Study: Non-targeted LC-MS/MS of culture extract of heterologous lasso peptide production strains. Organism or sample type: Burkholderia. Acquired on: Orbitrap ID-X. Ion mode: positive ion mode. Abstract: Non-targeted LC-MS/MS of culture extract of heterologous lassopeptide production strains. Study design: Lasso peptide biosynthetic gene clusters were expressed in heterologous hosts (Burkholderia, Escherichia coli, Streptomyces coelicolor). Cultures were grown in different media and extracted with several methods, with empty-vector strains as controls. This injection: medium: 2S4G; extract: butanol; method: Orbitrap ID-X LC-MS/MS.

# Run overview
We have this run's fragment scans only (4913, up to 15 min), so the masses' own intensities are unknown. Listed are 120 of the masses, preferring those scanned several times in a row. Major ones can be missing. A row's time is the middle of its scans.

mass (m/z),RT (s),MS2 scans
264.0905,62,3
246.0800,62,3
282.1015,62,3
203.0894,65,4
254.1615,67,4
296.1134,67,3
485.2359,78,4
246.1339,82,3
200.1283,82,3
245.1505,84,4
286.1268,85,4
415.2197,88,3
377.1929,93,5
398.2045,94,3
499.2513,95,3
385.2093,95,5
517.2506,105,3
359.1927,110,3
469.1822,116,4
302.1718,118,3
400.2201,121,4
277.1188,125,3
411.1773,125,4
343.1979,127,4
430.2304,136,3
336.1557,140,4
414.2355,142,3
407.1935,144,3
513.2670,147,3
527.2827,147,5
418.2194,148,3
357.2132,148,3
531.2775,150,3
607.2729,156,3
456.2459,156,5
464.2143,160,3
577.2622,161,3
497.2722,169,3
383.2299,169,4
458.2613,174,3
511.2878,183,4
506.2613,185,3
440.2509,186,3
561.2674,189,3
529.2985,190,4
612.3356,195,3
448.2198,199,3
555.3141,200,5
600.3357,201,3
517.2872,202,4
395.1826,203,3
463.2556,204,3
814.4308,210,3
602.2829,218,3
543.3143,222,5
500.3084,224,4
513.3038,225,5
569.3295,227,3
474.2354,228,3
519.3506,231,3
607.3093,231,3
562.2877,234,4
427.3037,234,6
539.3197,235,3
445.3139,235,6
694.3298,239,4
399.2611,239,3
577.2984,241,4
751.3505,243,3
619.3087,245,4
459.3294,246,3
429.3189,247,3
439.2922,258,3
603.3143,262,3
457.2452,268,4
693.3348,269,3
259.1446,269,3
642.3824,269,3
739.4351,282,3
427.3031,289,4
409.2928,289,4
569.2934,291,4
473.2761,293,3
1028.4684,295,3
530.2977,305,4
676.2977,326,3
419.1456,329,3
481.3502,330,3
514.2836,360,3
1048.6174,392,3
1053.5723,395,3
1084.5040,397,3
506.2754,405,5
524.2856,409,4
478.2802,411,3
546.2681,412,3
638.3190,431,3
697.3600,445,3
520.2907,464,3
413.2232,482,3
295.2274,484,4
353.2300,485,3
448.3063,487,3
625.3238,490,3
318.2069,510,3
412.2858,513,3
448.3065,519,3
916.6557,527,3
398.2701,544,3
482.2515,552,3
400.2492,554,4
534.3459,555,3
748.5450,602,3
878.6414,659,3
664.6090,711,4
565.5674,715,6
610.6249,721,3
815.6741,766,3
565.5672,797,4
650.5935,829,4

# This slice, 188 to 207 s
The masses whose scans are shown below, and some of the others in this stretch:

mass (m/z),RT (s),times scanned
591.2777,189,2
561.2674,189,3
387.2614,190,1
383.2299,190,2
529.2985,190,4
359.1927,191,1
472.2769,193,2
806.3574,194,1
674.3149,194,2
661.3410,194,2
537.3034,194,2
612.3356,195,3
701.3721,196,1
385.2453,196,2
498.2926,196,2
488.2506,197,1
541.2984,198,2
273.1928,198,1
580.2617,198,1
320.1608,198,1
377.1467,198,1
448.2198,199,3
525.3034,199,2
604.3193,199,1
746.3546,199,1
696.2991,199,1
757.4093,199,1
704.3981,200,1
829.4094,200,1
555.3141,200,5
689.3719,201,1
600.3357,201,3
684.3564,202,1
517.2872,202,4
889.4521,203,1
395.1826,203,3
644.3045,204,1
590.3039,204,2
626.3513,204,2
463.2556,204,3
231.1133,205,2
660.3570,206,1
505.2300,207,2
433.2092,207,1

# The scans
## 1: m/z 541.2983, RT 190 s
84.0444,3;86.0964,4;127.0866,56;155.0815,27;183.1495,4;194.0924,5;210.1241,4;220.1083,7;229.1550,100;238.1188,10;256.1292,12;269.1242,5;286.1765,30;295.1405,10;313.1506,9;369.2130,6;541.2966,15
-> C24H41N6O8+; most likely C24H40N6O8 as [M+H]+. No structure assigned. Estimated probability 0.99. Class: Polypeptides.
Annotated peaks: m/z 541.2966 C24H41N6O8+ precursor; m/z 369.2130 C17H29N4O5+; m/z 313.1506 C13H21N4O5+; m/z 295.1405 C13H19N4O4+; m/z 286.1765 C13H24N3O4+; m/z 256.1292 C11H18N3O4+; m/z 238.1188 C11H16N3O3+; m/z 229.1550 C11H21N2O3+; m/z 220.1083 C11H14N3O2+; m/z 210.1241 C10H16N3O2+; m/z 194.0924 C9H12N3O2+; m/z 155.0815 C7H11N2O2+; m/z 127.0866 C6H11N2O+; m/z 86.0964 C5H12N+

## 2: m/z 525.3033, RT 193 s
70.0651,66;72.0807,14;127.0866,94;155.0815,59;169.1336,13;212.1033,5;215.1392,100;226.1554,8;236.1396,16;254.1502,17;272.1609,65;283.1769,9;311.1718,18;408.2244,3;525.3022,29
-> Best ion formula, uncertain: C24H41N6O7+. Estimated probability 0.72.
Annotated peaks: m/z 525.3022 C24H41N6O7+ precursor; m/z 311.1718 C14H23N4O4+; m/z 283.1769 C13H23N4O3+; m/z 272.1609 C12H22N3O4+; m/z 254.1502 C12H20N3O3+; m/z 236.1396 C12H18N3O2+; m/z 226.1554 C11H20N3O2+; m/z 215.1392 C10H19N2O3+; m/z 212.1033 C9H14N3O3+; m/z 169.1336 C9H17N2O+; m/z 155.0815 C7H11N2O2+; m/z 127.0866 C6H11N2O+; m/z 72.0807 C4H10N+; m/z 70.0651 C4H8N+

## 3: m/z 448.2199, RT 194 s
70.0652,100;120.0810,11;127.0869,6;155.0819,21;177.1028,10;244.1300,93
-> C21H30N5O6+; most likely C21H29N5O6 as [M+H]+. No structure assigned. Estimated probability 0.98. Class: Polypeptides.
Ranked candidates for C21H29N5O6 [M+H]+: CC(NC(=O)C1CCCN1C(=O)CN)C(=O)NCC(=O)NC(Cc1ccccc1)C(=O)O (in silico) (0.22); none of these (0.78)
Annotated peaks: m/z 244.1300 C10H18N3O4+; m/z 177.1028 C10H13N2O+; m/z 155.0819 C7H11N2O2+; m/z 127.0869 C6H11N2O+; m/z 120.0810 C8H10N+; m/z 70.0652 C4H8N+

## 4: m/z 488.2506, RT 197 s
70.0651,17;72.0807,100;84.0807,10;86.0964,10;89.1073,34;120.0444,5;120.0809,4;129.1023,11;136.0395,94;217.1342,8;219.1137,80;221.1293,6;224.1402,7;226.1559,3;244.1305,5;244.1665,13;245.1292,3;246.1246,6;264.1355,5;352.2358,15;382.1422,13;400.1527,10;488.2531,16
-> C24H34N5O6+; most likely C24H33N5O6 as [M+H]+. No structure assigned. Estimated probability 0.98.
Ranked candidates for C24H33N5O6 [M+H]+: NCCCCNC(=O)C(CCCCNC(=O)c1cccc(O)c1N)NC(=O)c1cccc(O)c1O (in silico) (0.15); none of these (0.85)
Annotated peaks: m/z 488.2531 C24H34N5O6+ precursor; m/z 246.1246 C13H16N3O2+; m/z 244.1665 C11H22N3O3+; m/z 224.1402 C11H18N3O2+; m/z 221.1293 C12H17N2O2+; m/z 219.1137 C12H15N2O2+; m/z 217.1342 C13H17N2O+; m/z 136.0395 C7H6NO2+; m/z 129.1023 C6H13N2O+; m/z 120.0444 C7H6NO+; m/z 89.1073 C4H13N2+; m/z 86.0964 C5H12N+; m/z 84.0807 C5H10N+; m/z 72.0807 C4H10N+; m/z 70.0651 C4H8N+

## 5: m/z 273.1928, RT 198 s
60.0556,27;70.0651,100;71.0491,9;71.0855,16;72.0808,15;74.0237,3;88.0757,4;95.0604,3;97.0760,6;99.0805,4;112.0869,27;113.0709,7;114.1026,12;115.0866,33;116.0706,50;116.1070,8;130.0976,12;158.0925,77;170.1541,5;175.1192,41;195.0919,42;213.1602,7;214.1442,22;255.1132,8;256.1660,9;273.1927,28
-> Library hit: Arg-C6:0; C12H24N4O3; [M+H]+; CCCCCC(=O)NC(CCCNC(=N)N)C(=O)O.
Annotated peaks: m/z 273.1927 C12H25N4O3+ precursor; m/z 256.1660 C12H22N3O3+; m/z 214.1442 C11H20NO3+ (*CCCC(NC(=O)CCCCC)C(=O)O); m/z 213.1602 C11H21N2O2+; m/z 175.1192 C6H15N4O2+ (*NC(CCCNC(=N)N)C(=O)O); m/z 170.1541 C10H20NO+; m/z 158.0925 C6H12N3O2+ (*C(CCCNC(=N)N)C(=O)O); m/z 130.0976 C5H12N3O+; m/z 116.1070 C6H14NO+ (*NC(=O)CCCCC); m/z 116.0706 C5H10NO2+; m/z 115.0866 C5H11N2O+; m/z 114.1026 C5H12N3+; m/z 113.0709 C5H9N2O+; m/z 112.0869 C5H10N3+; m/z 99.0805 C6H11O+ (*C(=O)CCCCC); m/z 97.0760 C5H9N2+; m/z 95.0604 C5H7N2+; m/z 88.0757 C4H10NO+; m/z 74.0237 C2H4NO2+; m/z 72.0808 C4H10N+; m/z 71.0855 C5H11+ (*CCCCC); m/z 71.0491 C4H7O+; m/z 70.0651 C4H8N+

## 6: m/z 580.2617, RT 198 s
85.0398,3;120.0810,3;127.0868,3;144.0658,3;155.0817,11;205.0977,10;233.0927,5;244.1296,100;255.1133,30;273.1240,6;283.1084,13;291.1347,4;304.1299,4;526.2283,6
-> Best ion formula, uncertain: C26H38N5O10+. This ion alone may not settle the call. Estimated probability 0.78.
Annotated peaks: m/z 526.2283 C26H32N5O7+; m/z 283.1084 C16H15N2O3+; m/z 273.1240 C15H17N2O3+; m/z 255.1133 C15H15N2O2+; m/z 244.1296 C10H18N3O4+; m/z 233.0927 C12H13N2O3+; m/z 205.0977 C11H13N2O2+; m/z 155.0817 C7H11N2O2+

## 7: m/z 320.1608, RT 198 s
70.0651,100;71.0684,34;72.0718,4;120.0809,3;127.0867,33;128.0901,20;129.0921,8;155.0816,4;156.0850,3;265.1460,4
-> [M+H]+ of C16H21N3O4; probably Gly-Pro-Phe, NCC(=O)N1CCCC1C(=O)NC(Cc1ccccc1)C(=O)O or a near isomer. Estimated probability 0.73. Class: Polypeptides.
Annotated peaks: m/z 155.0816 C7H11N2O2+; m/z 127.0867 C6H11N2O+; m/z 70.0651 C4H8N+

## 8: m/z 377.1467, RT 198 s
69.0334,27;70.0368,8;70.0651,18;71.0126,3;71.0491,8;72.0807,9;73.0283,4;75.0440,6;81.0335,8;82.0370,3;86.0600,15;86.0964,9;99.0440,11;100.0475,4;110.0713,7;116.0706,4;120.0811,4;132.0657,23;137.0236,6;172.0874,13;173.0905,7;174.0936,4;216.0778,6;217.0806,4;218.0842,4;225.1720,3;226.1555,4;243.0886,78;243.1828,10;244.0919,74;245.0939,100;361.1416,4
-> [M+H]+ of C17H20N4O6, probably Riboflavin, Cc1cc2nc3c(=O)[nH]c(=O)nc-3n(CC(O)C(O)C(O)CO)c2cc1C. Estimated probability 0.71. Class: Pteridines and derivatives.
Ranked candidates for C17H20N4O6 [M+H]+: Riboflavin, Cc1cc2nc3c(=O)[nH]c(=O)nc-3n(CC(O)C(O)C(O)CO)c2cc1C (0.71); Cc1cc2nc3[nH]c(=O)n(CC(O)C(O)C(O)CO)c(=O)c3nc2cc1C (0.10); Cc1cc2nc(-c3nnco3)c(=O)n(CC(O)C(O)C(O)CO)c2cc1C (0.05); Cc1cccc2c1nc1c(=O)n(C)c(=O)nc-1n2CC(O)C(O)C(O)CO (0.03); none of these (0.11)
Annotated peaks: m/z 245.0939 C16H11N3+•; m/z 243.0886 C12H11N4O2+ (*n1c2nc(=O)[nH]c(=O)c-2nc2cc(C)c(C)cc21); m/z 216.0778 C11H10N3O2+; m/z 172.0874 C10H10N3+; m/z 137.0236 C7H5O3+; m/z 132.0657 C5H10NO3+; m/z 110.0713 C5H8N3+; m/z 99.0440 C5H7O2+; m/z 86.0964 C5H12N+; m/z 86.0600 C4H8NO+; m/z 81.0335 C5H5O+; m/z 75.0440 C3H7O2+; m/z 72.0807 C4H10N+; m/z 71.0491 C4H7O+; m/z 70.0651 C4H8N+; m/z 69.0334 C4H5O+

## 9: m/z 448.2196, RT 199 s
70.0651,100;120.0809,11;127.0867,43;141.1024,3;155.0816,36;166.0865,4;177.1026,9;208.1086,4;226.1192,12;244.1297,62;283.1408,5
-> C21H30N5O6+; most likely C21H29N5O6 as [M+H]+. No structure assigned. Estimated probability 1.00. Class: Polypeptides.
Ranked candidates for C21H29N5O6 [M+H]+: CC(NC(=O)C1CCCN1C(=O)CN)C(=O)NCC(=O)NC(Cc1ccccc1)C(=O)O (in silico) (0.22); none of these (0.78)
Annotated peaks: m/z 283.1408 C12H19N4O4+; m/z 244.1297 C10H18N3O4+; m/z 226.1192 C10H16N3O3+; m/z 177.1026 C10H13N2O+; m/z 155.0816 C7H11N2O2+; m/z 127.0867 C6H11N2O+; m/z 120.0809 C8H10N+; m/z 70.0651 C4H8N+

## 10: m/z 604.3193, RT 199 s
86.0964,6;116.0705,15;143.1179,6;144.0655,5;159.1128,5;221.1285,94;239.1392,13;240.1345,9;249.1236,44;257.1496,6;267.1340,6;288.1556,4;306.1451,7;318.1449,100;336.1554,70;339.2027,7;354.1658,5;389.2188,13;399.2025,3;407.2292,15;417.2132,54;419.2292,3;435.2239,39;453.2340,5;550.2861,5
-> By mass alone: 159.1128 C7H15N2O2+, 143.1179 C7H15N2O+, 116.0705 C5H10NO2+, 86.0964 C5H12N+. Candidate ion formulas, none certain: C26H46N5O11+, score 0.18.

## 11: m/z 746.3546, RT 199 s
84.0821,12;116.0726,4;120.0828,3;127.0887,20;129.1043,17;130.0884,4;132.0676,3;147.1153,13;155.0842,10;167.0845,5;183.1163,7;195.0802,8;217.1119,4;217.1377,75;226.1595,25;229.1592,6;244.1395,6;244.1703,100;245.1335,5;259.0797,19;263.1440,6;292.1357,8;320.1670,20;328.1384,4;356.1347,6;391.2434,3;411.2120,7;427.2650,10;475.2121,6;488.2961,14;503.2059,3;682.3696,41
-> C35H52N7O9S+; most likely C35H51N7O9S as [M+H]+. No structure assigned. This scan alone may not settle the call. Estimated probability 0.78.
Ranked candidates for C35H51N7O9S [M+H]+: CS(=O)CCC(NC(=O)C1CCC(=O)N1)C(=O)N1CCCC1C(=O)NC(Cc1ccccc1)C(=O)N1CCCC1C(=O)NC(CCCCN)C(=O)O (in silico) (0.13); none of these (0.87)
Annotated peaks: m/z 682.3696 C35H50N6O8+•; m/z 328.1384 C15H22NO7+; m/z 263.1440 C19H19O+; m/z 245.1335 C19H17+; m/z 244.1703 C16H22NO+; m/z 229.1592 C16H21O+; m/z 226.1595 C16H20N+; m/z 217.1377 C10H21N2OS+; m/z 183.1163 C14H15+; m/z 167.0845 C5H15N2O2S+

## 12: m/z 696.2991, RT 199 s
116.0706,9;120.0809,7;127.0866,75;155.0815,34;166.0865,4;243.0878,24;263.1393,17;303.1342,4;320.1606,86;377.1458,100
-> C31H43N7NaO10+; most likely C31H43N7O10 as [M+Na]+. No structure assigned. This ion alone may not settle the call. Estimated probability 0.79.
Annotated peaks: m/z 263.1393 C14H19N2O3+; m/z 243.0878 C12H11N4O2+; m/z 166.0865 C9H12NO2+; m/z 155.0815 C7H11N2O2+; m/z 127.0866 C6H11N2O+; m/z 120.0809 C8H10N+; m/z 116.0706 C5H10NO2+

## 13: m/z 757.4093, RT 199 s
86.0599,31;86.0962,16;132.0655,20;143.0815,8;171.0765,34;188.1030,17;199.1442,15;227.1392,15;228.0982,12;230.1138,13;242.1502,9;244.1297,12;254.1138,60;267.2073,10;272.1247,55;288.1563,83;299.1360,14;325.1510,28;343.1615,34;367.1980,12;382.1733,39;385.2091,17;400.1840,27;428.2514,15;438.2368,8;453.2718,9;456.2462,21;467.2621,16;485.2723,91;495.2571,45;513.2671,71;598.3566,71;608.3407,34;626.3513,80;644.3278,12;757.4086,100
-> By mass alone: 171.0765 C7H11N2O3+, 143.0815 C6H11N2O2+, 132.0655 C5H10NO3+, 86.0962 C5H12N+, 86.0599 C4H8NO+. Commonly read as 86.0962 (leucine or isoleucine immonium), though other structures fit.

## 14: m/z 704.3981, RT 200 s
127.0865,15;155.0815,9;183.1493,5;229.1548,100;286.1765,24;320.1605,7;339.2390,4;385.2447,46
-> By mass alone: 155.0815 C7H11N2O2+, 127.0865 C6H11N2O+.

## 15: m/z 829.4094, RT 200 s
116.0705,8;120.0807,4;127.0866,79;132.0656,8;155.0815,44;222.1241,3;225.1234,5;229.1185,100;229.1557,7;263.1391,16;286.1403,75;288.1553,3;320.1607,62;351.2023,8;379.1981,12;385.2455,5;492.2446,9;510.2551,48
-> By mass alone: 155.0815 C7H11N2O2+, 132.0656 C5H10NO3+, 127.0866 C6H11N2O+, 116.0705 C5H10NO2+.

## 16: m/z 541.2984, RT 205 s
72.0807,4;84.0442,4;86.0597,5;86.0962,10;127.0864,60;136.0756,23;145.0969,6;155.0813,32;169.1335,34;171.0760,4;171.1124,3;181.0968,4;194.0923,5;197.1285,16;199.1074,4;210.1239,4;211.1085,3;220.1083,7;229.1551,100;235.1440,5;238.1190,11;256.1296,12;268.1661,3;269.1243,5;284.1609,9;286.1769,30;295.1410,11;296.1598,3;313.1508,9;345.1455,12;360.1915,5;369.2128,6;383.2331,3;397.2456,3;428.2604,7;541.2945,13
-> C24H41N6O8+; most likely C24H40N6O8 as [M+H]+. No structure assigned. Estimated probability 0.94. Class: Polypeptides.
Annotated peaks: m/z 541.2945 C24H41N6O8+ precursor; m/z 369.2128 C17H29N4O5+; m/z 360.1915 C19H26N3O4+; m/z 313.1508 C13H21N4O5+; m/z 295.1410 C13H19N4O4+; m/z 286.1769 C13H24N3O4+; m/z 284.1609 C13H22N3O4+; m/z 256.1296 C11H18N3O4+; m/z 238.1190 C11H16N3O3+; m/z 235.1440 C13H19N2O2+; m/z 229.1551 C11H21N2O3+; m/z 220.1083 C11H14N3O2+; m/z 197.1285 C10H17N2O2+; m/z 194.0923 C9H12N3O2+; m/z 171.0760 C7H11N2O3+; m/z 169.1335 C9H17N2O+; m/z 155.0813 C7H11N2O2+; m/z 145.0969 C6H13N2O2+; m/z 136.0756 C8H10NO+; m/z 127.0864 C6H11N2O+; m/z 86.0962 C5H12N+; m/z 86.0597 C4H8NO+; m/z 72.0807 C4H10N+

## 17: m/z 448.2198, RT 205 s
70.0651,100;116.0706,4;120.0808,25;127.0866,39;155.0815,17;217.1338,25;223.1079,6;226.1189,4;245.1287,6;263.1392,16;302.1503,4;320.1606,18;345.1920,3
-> C21H30N5O6+; most likely C21H29N5O6 as [M+H]+. No structure assigned. Estimated probability 0.99. Class: Polypeptides.
Annotated peaks: m/z 320.1606 C16H22N3O4+; m/z 302.1503 C16H20N3O3+; m/z 263.1392 C14H19N2O3+; m/z 245.1287 C14H17N2O2+; m/z 223.1079 C11H15N2O3+; m/z 217.1338 C13H17N2O+; m/z 155.0815 C7H11N2O2+; m/z 127.0866 C6H11N2O+; m/z 120.0808 C8H10N+; m/z 70.0651 C4H8N+

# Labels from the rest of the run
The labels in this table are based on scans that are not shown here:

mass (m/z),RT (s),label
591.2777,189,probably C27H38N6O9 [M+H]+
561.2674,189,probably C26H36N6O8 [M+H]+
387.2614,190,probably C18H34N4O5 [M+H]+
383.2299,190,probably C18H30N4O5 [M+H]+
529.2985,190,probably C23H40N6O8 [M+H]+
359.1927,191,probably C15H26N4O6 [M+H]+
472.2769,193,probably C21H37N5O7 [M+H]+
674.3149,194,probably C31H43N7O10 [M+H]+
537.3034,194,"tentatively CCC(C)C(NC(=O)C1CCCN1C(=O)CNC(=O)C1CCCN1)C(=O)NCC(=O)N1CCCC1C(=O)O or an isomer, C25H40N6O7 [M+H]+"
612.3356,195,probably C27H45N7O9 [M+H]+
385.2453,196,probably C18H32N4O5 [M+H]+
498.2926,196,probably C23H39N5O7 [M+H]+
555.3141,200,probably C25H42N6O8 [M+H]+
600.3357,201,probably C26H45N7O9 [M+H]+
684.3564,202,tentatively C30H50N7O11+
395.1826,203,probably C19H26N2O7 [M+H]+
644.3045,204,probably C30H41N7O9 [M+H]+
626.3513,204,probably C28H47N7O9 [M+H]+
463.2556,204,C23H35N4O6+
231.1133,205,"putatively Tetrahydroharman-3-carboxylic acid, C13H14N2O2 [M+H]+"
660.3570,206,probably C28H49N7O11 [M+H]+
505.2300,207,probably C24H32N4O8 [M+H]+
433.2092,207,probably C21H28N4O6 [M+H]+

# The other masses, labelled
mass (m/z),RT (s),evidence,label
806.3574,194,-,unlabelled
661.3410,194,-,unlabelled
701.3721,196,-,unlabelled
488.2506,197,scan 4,probably C24H33N5O6 [M+H]+
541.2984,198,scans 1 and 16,probably C24H40N6O8 [M+H]+
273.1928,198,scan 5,"putatively Arg-C6:0, C12H24N4O3 [M+H]+"
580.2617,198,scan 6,tentatively C26H38N5O10+
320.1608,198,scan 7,"likely Gly-Pro-Phe or an isomer, C16H21N3O4 [M+H]+"
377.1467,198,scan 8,"likely Riboflavin, C17H20N4O6 [M+H]+"
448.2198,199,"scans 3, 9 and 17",probably C21H29N5O6 [M+H]+
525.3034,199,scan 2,tentatively C24H41N6O7+
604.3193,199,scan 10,unlabelled
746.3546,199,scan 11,probably C35H51N7O9S [M+H]+
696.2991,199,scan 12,probably C31H43N7O10 [M+Na]+
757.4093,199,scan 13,unlabelled
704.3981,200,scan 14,unlabelled
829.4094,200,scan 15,unlabelled
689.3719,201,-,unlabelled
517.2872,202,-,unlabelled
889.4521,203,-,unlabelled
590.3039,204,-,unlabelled